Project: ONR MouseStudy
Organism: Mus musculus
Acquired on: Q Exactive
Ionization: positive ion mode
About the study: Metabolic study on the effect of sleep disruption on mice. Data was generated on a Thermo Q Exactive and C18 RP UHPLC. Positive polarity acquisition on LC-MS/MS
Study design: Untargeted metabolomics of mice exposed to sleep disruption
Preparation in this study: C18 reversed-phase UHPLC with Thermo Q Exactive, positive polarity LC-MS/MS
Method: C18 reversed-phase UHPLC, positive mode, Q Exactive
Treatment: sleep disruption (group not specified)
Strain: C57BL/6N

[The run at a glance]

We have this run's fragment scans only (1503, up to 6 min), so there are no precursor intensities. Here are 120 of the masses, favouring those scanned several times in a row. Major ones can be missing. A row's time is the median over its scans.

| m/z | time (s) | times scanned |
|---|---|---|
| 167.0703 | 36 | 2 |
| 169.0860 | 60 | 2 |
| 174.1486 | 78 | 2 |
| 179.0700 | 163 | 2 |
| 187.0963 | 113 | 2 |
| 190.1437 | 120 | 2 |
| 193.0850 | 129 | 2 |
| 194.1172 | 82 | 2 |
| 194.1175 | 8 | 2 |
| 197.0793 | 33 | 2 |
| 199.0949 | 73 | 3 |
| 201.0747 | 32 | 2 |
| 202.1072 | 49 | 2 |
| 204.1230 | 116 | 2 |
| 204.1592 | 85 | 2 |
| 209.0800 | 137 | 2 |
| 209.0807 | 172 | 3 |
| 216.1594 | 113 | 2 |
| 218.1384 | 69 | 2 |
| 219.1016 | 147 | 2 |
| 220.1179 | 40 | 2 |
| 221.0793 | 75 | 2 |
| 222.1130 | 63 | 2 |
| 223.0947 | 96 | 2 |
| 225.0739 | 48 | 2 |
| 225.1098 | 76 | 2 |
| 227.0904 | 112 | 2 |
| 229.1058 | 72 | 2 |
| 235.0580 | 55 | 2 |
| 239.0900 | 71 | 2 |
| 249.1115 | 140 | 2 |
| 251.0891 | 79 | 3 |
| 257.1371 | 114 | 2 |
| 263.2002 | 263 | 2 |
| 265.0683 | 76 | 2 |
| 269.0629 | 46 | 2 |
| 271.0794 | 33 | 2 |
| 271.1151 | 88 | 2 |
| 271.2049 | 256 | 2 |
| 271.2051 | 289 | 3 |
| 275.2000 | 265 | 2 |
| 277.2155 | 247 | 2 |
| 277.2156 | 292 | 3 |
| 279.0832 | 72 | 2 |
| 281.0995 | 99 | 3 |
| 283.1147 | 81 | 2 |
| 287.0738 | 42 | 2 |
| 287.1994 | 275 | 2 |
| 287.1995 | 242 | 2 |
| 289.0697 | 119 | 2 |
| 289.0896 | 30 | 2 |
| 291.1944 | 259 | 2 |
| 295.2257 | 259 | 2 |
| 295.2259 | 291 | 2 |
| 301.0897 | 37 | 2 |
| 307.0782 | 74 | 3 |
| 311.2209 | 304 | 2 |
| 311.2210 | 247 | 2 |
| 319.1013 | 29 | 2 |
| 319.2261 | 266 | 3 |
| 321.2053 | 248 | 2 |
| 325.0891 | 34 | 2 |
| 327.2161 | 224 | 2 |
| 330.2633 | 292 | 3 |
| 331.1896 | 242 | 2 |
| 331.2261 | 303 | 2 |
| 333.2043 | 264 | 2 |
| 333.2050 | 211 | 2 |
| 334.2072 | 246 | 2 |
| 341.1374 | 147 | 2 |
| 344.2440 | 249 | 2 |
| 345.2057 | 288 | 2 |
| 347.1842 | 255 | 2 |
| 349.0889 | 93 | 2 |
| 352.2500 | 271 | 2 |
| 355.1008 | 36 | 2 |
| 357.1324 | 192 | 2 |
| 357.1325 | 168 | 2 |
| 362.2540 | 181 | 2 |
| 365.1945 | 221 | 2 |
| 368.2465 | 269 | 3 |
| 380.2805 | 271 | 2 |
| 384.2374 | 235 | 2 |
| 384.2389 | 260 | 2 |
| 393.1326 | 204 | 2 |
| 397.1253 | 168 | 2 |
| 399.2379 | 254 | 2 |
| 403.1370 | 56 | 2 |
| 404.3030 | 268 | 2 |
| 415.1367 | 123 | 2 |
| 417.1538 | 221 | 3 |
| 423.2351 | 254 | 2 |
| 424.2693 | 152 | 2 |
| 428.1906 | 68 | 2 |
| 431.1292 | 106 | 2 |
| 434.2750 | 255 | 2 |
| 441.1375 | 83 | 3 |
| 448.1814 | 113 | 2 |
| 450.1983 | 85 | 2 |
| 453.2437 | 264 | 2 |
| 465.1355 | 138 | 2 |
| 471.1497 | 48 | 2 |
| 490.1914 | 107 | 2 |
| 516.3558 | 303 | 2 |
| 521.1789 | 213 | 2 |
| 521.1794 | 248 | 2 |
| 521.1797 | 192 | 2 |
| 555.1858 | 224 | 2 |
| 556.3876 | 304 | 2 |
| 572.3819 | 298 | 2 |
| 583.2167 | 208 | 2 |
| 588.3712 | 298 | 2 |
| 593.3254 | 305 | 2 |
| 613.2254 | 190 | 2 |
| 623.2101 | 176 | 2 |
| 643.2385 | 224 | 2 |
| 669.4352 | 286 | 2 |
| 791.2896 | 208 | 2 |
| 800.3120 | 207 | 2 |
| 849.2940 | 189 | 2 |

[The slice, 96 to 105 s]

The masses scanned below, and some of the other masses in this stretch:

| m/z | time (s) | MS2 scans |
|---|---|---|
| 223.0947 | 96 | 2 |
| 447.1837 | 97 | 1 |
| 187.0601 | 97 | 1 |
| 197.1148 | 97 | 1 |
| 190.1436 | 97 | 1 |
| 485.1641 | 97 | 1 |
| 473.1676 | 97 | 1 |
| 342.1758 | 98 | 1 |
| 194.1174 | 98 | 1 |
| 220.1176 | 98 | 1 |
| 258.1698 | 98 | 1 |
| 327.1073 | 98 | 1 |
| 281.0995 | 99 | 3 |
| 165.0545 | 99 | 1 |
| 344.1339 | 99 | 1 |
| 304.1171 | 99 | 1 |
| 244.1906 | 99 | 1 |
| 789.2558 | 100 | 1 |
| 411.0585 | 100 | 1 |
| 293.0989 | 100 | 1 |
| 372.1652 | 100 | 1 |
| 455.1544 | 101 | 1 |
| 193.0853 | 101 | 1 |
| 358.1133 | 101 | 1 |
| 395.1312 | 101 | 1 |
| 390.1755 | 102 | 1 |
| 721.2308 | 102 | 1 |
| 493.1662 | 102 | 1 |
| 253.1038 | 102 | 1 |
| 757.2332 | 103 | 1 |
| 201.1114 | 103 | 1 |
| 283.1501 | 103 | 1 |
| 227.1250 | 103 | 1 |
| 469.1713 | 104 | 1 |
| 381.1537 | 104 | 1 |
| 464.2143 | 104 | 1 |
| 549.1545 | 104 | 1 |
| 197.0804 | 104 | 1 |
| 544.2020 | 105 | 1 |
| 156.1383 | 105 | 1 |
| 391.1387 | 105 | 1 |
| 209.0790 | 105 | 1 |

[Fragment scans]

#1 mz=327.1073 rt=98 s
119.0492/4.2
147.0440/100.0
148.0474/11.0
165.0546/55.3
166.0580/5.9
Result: [M+H]+ of C15H18O8; probably Coumaroyl Hexoside, O=C(C=Cc1ccc(O)cc1)OC1OC(CO)C(O)C(O)C1O or a near isomer. Confidence 0.80. Likely class: Cinnamic acids and derivatives.
Peak formulas, by exact mass:
- m/z 165.0546 C9H9O3+
- m/z 147.0440 C9H7O2+
- m/z 119.0492 C8H7O+
Possible structures for C15H18O8 [M+H]+ (probability):
- Coumaroyl Hexoside, O=C(C=Cc1ccc(O)cc1)OC1OC(CO)C(O)C(O)C1O, p=33%
- O=C(O)C=Cc1ccc(OC2OC(CO)C(O)C(O)C2O)cc1, p=7%
- O=C(C=Cc1ccccc1O)OC1OC(CO)C(O)C(O)C1O, p=4%
- O=C(C=Cc1ccc(O)cc1)OCC1OC(O)C(O)C(O)C1O, p=3%
- O=c1ccc2c(o1)CC(OC1OC(CO)C(O)C(O)C1O)C=C2, p=3%
- none of these, p=50%

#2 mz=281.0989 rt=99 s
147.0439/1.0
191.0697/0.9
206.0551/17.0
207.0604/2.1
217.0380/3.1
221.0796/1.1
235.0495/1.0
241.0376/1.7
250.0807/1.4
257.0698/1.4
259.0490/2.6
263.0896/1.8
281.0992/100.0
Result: Ion C12H18NaO6+, likely [M+Na]+ of C12H18O6; structure open. Confidence 0.99.
Peak formulas, by exact mass:
- m/z 281.0992 C12H18NaO6+ precursor
- m/z 263.0896 C12H16NaO5+ loss of H2O
- m/z 206.0551 C9H11NaO4+•
- m/z 191.0697 C11H11O3+
- m/z 147.0439 C9H7O2+

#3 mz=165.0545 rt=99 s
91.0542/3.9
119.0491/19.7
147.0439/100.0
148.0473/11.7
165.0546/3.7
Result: Ion formula C9H9O3+; adduct and structure open. Confidence 1.00. Likely class: Cinnamic acids and derivatives.
Peak formulas, by exact mass:
- m/z 165.0546 C9H9O3+ precursor
- m/z 147.0439 C9H7O2+ loss of H2O
- m/z 119.0491 C8H7O+ loss of CH2O2

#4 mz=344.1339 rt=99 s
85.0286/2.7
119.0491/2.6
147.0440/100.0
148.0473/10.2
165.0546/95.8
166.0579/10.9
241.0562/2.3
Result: Appears at about the same time as scan 1, and the two masses fit one molecule, C15H18O8, as [M+H]+ there and [M+NH4]+ here. The ion is then C15H22NO8+.
Peak formulas, by exact mass:
- m/z 165.0546 C9H9O3+
- m/z 147.0440 C9H7O2+

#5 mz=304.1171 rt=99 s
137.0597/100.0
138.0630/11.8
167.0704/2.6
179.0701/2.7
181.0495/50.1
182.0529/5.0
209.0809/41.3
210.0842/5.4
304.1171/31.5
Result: Tentative formulas, best first: C16H18NO5+, score 0.90. If right, neutral C16H17NO5, [M+H]+. Under C16H18NO5+: peaks explained: 209.0809 C11H13O4+, 181.0495 C9H9O4+, 137.0597 C8H9O2+.

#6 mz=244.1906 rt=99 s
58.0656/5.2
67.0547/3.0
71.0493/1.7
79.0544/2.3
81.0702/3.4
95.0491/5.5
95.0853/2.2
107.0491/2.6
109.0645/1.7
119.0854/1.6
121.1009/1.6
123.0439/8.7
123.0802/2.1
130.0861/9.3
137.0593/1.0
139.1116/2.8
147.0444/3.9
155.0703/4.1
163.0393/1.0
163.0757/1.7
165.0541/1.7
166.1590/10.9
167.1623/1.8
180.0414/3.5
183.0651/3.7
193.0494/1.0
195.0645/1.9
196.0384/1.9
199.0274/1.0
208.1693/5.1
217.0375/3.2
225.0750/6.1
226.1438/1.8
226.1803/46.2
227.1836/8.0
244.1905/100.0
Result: Ion C13H26NO3+, likely [M+H]+ of C13H25NO3; structure open. Confidence 0.82.
Peak formulas, by exact mass:
- m/z 244.1905 C13H26NO3+ precursor
- m/z 226.1803 C13H24NO2+ loss of H2O
- m/z 208.1693 C13H22NO+ loss of 2 H2O
- m/z 166.1590 C11H20N+ loss of C2H6O3
- m/z 139.1116 C9H15O+
- m/z 130.0861 C6H12NO2+
- m/z 123.0802 C8H11O+
- m/z 123.0439 C7H7O2+
- m/z 107.0491 C7H7O+
- m/z 95.0853 C7H11+
- m/z 95.0491 C6H7O+
- m/z 81.0702 C6H9+
- m/z 79.0544 C6H7+
- m/z 67.0547 C5H7+
- m/z 58.0656 C3H8N+

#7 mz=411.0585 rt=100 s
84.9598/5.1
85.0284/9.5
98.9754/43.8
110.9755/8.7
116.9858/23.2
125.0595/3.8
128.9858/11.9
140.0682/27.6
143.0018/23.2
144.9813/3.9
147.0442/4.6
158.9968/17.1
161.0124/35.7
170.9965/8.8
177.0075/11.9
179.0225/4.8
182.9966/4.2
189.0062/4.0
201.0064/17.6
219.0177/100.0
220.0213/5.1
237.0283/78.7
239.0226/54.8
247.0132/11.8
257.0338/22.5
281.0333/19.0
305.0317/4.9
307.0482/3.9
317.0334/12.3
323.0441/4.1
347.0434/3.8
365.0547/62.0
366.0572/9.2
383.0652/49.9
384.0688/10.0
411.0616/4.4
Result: Likely metal adduct ion. Confidence 0.76.

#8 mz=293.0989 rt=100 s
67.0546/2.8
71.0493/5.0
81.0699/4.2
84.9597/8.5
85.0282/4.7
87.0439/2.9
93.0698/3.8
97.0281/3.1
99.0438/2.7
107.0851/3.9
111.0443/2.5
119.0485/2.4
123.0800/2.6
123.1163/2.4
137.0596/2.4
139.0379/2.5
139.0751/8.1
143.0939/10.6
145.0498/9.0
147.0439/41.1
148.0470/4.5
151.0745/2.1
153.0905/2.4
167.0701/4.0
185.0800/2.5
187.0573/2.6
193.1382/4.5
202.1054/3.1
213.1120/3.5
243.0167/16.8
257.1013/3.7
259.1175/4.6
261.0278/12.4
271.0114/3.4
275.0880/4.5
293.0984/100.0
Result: Tentative composition C13H18NaO6+. A better scan would help confirm this. Confidence 0.76.
Peak formulas, by exact mass:
- m/z 293.0984 C13H18NaO6+ precursor
- m/z 275.0880 C13H16NaO5+ loss of H2O
- m/z 257.1013 C12H17O6+ loss of CHNa
- m/z 213.1120 C11H17O4+ loss of C2HNaO2
- m/z 187.0573 C6H12NaO5+
- m/z 185.0800 C9H13O4+
- m/z 167.0701 C9H11O3+
- m/z 153.0905 C9H13O2+
- m/z 151.0745 C9H11O2+
- m/z 147.0439 C9H7O2+
- m/z 145.0498 C6H9O4+
- m/z 139.0751 C8H11O2+
- m/z 139.0379 C7H7O3+
- m/z 137.0596 C8H9O2+
- m/z 123.1163 C9H15+
- m/z 123.0800 C8H11O+
- m/z 119.0485 C8H7O+
- m/z 111.0443 C6H7O2+
- m/z 107.0851 C8H11+
- m/z 99.0438 C5H7O2+
- m/z 97.0281 C5H5O2+
- m/z 93.0698 C7H9+
- m/z 87.0439 C4H7O2+
- m/z 85.0282 C4H5O2+
- m/z 81.0699 C6H9+
- m/z 71.0493 C4H7O+
- m/z 67.0546 C5H7+

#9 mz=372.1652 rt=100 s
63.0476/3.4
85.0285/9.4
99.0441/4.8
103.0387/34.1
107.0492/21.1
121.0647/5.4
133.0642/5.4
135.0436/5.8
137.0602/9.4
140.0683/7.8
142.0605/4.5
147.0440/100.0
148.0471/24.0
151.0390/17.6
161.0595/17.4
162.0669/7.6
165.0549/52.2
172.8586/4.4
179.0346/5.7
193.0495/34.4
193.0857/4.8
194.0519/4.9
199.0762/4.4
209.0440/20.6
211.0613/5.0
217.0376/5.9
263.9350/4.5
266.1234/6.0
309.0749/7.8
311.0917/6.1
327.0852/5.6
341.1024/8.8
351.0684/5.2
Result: Tentative composition C18H22N5O4+. A better scan would help confirm this. Confidence 0.77.
Peak formulas, by exact mass:
- m/z 266.1234 C11H16N5O3+
- m/z 211.0613 C11H7N4O+
- m/z 209.0440 C8H7N3O4+•
- m/z 199.0762 C13H11O2+
- m/z 193.0857 C11H13O3+
- m/z 193.0495 C10H9O4+
- m/z 165.0549 C9H9O3+
- m/z 162.0669 C8H8N3O+
- m/z 161.0595 C10H9O2+
- m/z 151.0390 C8H7O3+
- m/z 147.0440 C9H7O2+
- m/z 142.0605 C5H8N3O2+
- m/z 137.0602 C8H9O2+
- m/z 135.0436 C8H7O2+
- m/z 133.0642 C9H9O+
- m/z 121.0647 C8H9O+
- m/z 107.0492 C7H7O+
- m/z 103.0387 C4H7O3+
- m/z 99.0441 C5H7O2+
- m/z 85.0285 C4H5O2+

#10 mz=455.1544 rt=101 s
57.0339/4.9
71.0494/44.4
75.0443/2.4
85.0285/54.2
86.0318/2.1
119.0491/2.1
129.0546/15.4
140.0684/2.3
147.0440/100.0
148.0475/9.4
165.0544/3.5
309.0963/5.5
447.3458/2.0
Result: Ion formula C21H27O11+; adduct and structure open. Confidence 1.00.
Peak formulas, by exact mass:
- m/z 309.0963 C15H17O7+
- m/z 147.0440 C9H7O2+
- m/z 129.0546 C6H9O3+
- m/z 85.0285 C4H5O2+
- m/z 71.0494 C4H7O+
- m/z 57.0339 C3H5O+

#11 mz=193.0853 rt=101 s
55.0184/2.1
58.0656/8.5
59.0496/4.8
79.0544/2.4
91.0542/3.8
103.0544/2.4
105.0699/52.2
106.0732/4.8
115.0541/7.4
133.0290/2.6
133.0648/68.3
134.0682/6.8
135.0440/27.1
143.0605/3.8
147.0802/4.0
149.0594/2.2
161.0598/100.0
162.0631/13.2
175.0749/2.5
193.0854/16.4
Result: Ion formula C11H13O3+; adduct and structure open. Confidence 1.00.
Peak formulas, by exact mass:
- m/z 193.0854 C11H13O3+ precursor
- m/z 161.0598 C10H9O2+ loss of CH4O
- m/z 147.0802 C10H11O+ loss of CH2O2
- m/z 135.0440 C8H7O2+ loss of C3H6O
- m/z 133.0648 C9H9O+ loss of C2H4O2
- m/z 115.0541 C9H7+ loss of C2H6O3
- m/z 105.0699 C8H9+ loss of C3H4O3
- m/z 59.0496 C3H7O+

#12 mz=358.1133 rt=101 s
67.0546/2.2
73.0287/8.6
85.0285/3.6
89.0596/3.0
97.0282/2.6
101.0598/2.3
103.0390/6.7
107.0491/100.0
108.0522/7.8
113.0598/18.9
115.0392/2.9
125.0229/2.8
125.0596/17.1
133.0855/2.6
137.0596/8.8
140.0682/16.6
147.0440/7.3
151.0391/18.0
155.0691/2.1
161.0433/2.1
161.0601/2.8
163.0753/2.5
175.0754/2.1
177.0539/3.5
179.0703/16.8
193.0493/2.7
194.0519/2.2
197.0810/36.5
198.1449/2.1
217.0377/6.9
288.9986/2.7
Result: Tentative composition C15H20NO9+. Confidence 0.51.
Peak formulas, by exact mass:
- m/z 197.0810 C10H13O4+
- m/z 179.0703 C10H11O3+
- m/z 151.0391 C8H7O3+
- m/z 147.0440 C9H7O2+
- m/z 137.0596 C8H9O2+
- m/z 125.0596 C7H9O2+
- m/z 113.0598 C6H9O2+
- m/z 107.0491 C7H7O+
- m/z 103.0390 C4H7O3+
- m/z 73.0287 C3H5O2+

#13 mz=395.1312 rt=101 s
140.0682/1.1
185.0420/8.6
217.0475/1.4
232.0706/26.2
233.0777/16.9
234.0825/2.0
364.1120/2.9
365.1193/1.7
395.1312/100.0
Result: Putatively Syringin (C17H24O9, [M+Na]+): COc1cc(C=CCO)cc(OC)c1OC1OC(CO)C(O)C(O)C1O Regioisomers cannot be ruled out by MS2. Class: Organic oxygen compounds > Organooxygen compounds.
Peak formulas, by exact mass:
- m/z 395.1312 C17H24NaO9+ precursor
- m/z 365.1193 C16H22NaO8+ loss of CH2O
- m/z 364.1120 C16H21NaO8+•
- m/z 233.0777 C11H14NaO4+
- m/z 232.0706 C11H13NaO4+•
- m/z 217.0475 C10H10NaO4+
- m/z 185.0420 C6H10NaO5+

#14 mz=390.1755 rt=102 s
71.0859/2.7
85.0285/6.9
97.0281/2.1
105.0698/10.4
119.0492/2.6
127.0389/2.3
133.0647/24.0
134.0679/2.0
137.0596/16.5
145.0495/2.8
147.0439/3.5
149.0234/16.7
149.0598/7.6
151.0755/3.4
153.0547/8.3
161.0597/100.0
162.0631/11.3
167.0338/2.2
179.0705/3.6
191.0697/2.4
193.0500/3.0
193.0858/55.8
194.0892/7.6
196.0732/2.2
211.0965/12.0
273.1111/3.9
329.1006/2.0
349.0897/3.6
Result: Appears at about the same time as scan 13, and the two masses fit one molecule, C17H24O9, as [M+Na]+ there and [M+NH4]+ here. [M+NH4]+ of Syringin (C17H24O9); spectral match. COc1cc(C=CCO)cc(OC)c1OC1OC(CO)C(O)C(O)C1O Stereochemistry is not determined. (Organic oxygen compounds > Organooxygen compounds).
Peak formulas, by exact mass:
- m/z 211.0965 C11H15O4+
- m/z 193.0858 C11H13O3+
- m/z 179.0705 C10H11O3+
- m/z 161.0597 C10H9O2+
- m/z 151.0755 C9H11O2+
- m/z 149.0598 C9H9O2+
- m/z 147.0439 C9H7O2+
- m/z 145.0495 C6H9O4+
- m/z 133.0647 C9H9O+
- m/z 127.0389 C6H7O3+
- m/z 119.0492 C8H7O+
- m/z 105.0698 C8H9+
- m/z 97.0281 C5H5O2+
- m/z 85.0285 C4H5O2+

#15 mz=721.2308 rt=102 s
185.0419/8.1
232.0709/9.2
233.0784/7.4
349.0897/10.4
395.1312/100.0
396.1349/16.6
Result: Ion C32H42NaO17+, likely [M+Na]+ of C32H42O17; structure open. Confidence 0.84. Likely class: Prenol lipids.
Peak formulas, by exact mass:
- m/z 233.0784 C11H14NaO4+
- m/z 185.0419 C6H10NaO5+

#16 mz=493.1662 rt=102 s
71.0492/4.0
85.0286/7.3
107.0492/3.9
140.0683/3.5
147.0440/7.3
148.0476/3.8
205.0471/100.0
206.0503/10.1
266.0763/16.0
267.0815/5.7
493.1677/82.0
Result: Ion C22H30NaO11+, likely [M+Na]+ of C22H30O11; structure open. Confidence 0.94.
Peak formulas, by exact mass:
- m/z 493.1677 C22H30NaO11+ precursor
- m/z 266.0763 C11H15NaO6+•
- m/z 205.0471 C9H10NaO4+
- m/z 147.0440 C9H7O2+
- m/z 85.0286 C4H5O2+
Possible structures for C22H30O11 [M+Na]+ (probability):
- COc1cc(C(O)C(CO)Oc2c(OC)cc(C(O)C(O)CO)cc2OC)cc(OC)c1O (in silico), p=18%
- none of these, p=82%

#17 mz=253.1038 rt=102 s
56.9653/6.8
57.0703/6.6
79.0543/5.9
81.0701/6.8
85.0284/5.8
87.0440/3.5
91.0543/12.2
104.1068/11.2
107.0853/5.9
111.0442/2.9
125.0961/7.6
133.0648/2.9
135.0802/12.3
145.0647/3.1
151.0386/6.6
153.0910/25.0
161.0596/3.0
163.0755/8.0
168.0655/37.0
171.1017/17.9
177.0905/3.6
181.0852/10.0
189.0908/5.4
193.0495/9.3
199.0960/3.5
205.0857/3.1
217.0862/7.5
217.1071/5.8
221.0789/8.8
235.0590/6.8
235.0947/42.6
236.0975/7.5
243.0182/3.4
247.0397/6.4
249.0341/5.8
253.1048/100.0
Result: Tentative composition C11H18NaO5+. Confidence 0.59.
Peak formulas, by exact mass:
- m/z 253.1048 C11H18NaO5+ precursor
- m/z 235.0947 C11H16NaO4+ loss of H2O
- m/z 221.0789 C10H14NaO4+ loss of CH4O
- m/z 217.1071 C10H17O5+ loss of CHNa
- m/z 199.0960 C10H15O4+ loss of CH3NaO
- m/z 181.0852 C10H13O3+
- m/z 177.0905 C11H13O2+
- m/z 171.1017 C9H15O3+ loss of C2H3NaO2
- m/z 163.0755 C10H11O2+
- m/z 161.0596 C10H9O2+
- m/z 153.0910 C9H13O2+
- m/z 151.0386 C8H7O3+
- m/z 145.0647 C10H9O+
- m/z 135.0802 C9H11O+
- m/z 133.0648 C9H9O+
- m/z 125.0961 C8H13O+
- m/z 111.0442 C6H7O2+
- m/z 107.0853 C8H11+
- m/z 91.0543 C7H7+
- m/z 87.0440 C4H7O2+
- m/z 85.0284 C4H5O2+
- m/z 81.0701 C6H9+
- m/z 79.0543 C6H7+
- m/z 57.0703 C4H9+

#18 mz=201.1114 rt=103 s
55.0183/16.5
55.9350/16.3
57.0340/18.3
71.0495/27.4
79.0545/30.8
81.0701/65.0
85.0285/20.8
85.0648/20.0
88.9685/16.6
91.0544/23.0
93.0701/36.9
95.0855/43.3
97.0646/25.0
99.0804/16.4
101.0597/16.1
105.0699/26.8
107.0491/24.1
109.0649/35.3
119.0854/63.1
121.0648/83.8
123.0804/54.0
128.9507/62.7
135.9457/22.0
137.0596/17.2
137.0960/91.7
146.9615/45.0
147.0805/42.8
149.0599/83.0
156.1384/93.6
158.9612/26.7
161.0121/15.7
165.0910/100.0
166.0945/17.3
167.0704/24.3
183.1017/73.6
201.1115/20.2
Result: Ion C10H17O4+, likely [M+H]+ of C10H16O4; structure open. Confidence 0.84.
Peak formulas, by exact mass:
- m/z 201.1115 C10H17O4+ precursor
- m/z 183.1017 C10H15O3+ loss of H2O
- m/z 167.0704 C9H11O3+
- m/z 165.0910 C10H13O2+ loss of 2 H2O
- m/z 149.0599 C9H9O2+
- m/z 147.0805 C10H11O+ loss of 3 H2O
- m/z 137.0960 C9H13O+ loss of CH2O2 + H2O
- m/z 137.0596 C8H9O2+
- m/z 123.0804 C8H11O+ loss of C2H6O3
- m/z 121.0648 C8H9O+
- m/z 119.0854 C9H11+
- m/z 109.0649 C7H9O+ loss of C3H8O3
- m/z 107.0491 C7H7O+
- m/z 105.0699 C8H9+
- m/z 101.0597 C5H9O2+
- m/z 99.0804 C6H11O+
- m/z 97.0646 C6H9O+
- m/z 95.0855 C7H11+
- m/z 93.0701 C7H9+
- m/z 91.0544 C7H7+
- m/z 85.0648 C5H9O+
- m/z 85.0285 C4H5O2+
- m/z 81.0701 C6H9+
- m/z 79.0545 C6H7+
- m/z 71.0495 C4H7O+
- m/z 57.0340 C3H5O+
- m/z 55.0183 C3H3O+

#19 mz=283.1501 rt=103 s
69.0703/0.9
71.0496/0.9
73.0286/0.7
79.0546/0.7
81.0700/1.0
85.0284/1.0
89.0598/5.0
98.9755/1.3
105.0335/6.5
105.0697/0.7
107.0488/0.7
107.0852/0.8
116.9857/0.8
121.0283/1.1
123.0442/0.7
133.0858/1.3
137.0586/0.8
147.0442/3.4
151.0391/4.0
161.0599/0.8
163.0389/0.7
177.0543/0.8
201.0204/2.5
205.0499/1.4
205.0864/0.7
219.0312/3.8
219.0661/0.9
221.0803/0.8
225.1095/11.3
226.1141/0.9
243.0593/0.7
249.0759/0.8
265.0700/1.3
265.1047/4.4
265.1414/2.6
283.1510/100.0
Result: Precursor loses H2O to 265.1414. Low-mass fragments fit 107.0852 C8H11+, 105.0697 C8H9+, 89.0598 C4H9O2+, 85.0284 C4H5O2+, 81.0700 C6H9+, 79.0546 C6H7+, 73.0286 C3H5O2+, 71.0496 C4H7O+, 69.0703 C5H9+. Often a marker: 89.0598 (polyethylene glycol unit); isomers are possible.

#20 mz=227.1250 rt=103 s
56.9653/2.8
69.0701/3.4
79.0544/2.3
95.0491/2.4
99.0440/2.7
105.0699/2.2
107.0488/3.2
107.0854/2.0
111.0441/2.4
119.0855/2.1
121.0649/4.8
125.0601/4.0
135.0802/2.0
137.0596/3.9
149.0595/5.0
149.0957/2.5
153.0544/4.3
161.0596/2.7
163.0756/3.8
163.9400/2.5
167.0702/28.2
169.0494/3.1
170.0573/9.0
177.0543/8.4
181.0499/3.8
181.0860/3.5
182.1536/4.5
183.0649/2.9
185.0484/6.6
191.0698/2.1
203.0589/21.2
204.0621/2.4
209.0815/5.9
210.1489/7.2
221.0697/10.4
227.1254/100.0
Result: Low-mass fragments fit 69.0701 C5H9+.

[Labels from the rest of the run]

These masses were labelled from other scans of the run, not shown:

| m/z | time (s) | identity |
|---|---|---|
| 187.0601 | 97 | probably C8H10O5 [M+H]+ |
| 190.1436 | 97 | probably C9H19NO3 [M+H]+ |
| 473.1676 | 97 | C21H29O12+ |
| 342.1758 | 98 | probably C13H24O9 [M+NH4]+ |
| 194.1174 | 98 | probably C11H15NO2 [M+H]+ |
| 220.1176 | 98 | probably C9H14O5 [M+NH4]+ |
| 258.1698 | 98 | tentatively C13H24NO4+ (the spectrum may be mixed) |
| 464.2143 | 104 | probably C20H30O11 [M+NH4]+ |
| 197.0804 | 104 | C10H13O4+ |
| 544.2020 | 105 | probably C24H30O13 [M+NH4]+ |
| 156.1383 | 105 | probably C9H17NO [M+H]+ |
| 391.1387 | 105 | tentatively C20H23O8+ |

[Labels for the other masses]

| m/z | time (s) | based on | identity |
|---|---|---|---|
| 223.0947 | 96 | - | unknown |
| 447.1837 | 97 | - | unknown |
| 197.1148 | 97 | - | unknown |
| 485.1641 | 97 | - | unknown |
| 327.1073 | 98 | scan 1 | likely Coumaroyl Hexoside or an isomer, C15H18O8 [M+H]+ |
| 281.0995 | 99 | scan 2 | probably C12H18O6 [M+Na]+ |
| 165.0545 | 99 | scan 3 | C9H9O3+ |
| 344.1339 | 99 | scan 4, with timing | probably [M+NH4]+ of the molecule that gives 327.1073 (likely Coumaroyl Hexoside or an isomer) |
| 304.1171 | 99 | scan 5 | unknown |
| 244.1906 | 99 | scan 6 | probably C13H25NO3 [M+H]+ |
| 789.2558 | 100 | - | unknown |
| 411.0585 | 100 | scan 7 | probably a metal adduct ion |
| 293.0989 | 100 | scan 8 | tentatively C13H18NaO6+ |
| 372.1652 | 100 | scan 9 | tentatively C18H22N5O4+ |
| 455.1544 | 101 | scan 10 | C21H27O11+ |
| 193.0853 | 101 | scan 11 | C11H13O3+ |
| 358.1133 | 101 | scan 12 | tentatively C15H20NO9+ |
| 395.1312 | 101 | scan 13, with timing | probably [M+Na]+ of the molecule that gives 390.1755 (putatively Syringin or an isomer) |
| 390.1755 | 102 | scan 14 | putatively Syringin or an isomer, C17H24O9 [M+NH4]+ |
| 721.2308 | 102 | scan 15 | probably C32H42O17 [M+Na]+ |
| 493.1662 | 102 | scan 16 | probably C22H30O11 [M+Na]+ |
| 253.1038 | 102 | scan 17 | tentatively C11H18NaO5+ |
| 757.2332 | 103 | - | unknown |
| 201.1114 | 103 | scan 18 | probably C10H16O4 [M+H]+ |
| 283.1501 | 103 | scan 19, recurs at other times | unknown (perhaps background, or a peak's tail) |
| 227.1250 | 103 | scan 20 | unknown |
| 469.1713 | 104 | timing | probably [M+Na]+ of the molecule that gives 464.2143 (C20H30O11) |
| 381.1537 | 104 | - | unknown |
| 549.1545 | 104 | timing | probably [M+Na]+ of the molecule that gives 544.2020 (C24H30O13) |
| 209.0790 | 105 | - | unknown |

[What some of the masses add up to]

- At 98 s, 2 masses probably come from one molecule, likely Coumaroyl Hexoside or an isomer (C15H18O8): 327.1073 [M+H]+ and 344.1339 [M+NH4]+.
- At 102 s, 2 masses probably come from one molecule, putatively Syringin or an isomer (C17H24O9): 390.1755 [M+NH4]+ and 395.1312 [M+Na]+.
- At 104 s, 2 masses probably come from one molecule, C20H30O11: 464.2143 [M+NH4]+ and 469.1713 [M+Na]+.
- At 105 s, 2 masses probably come from one molecule, C24H30O13: 544.2020 [M+NH4]+ and 549.1545 [M+Na]+.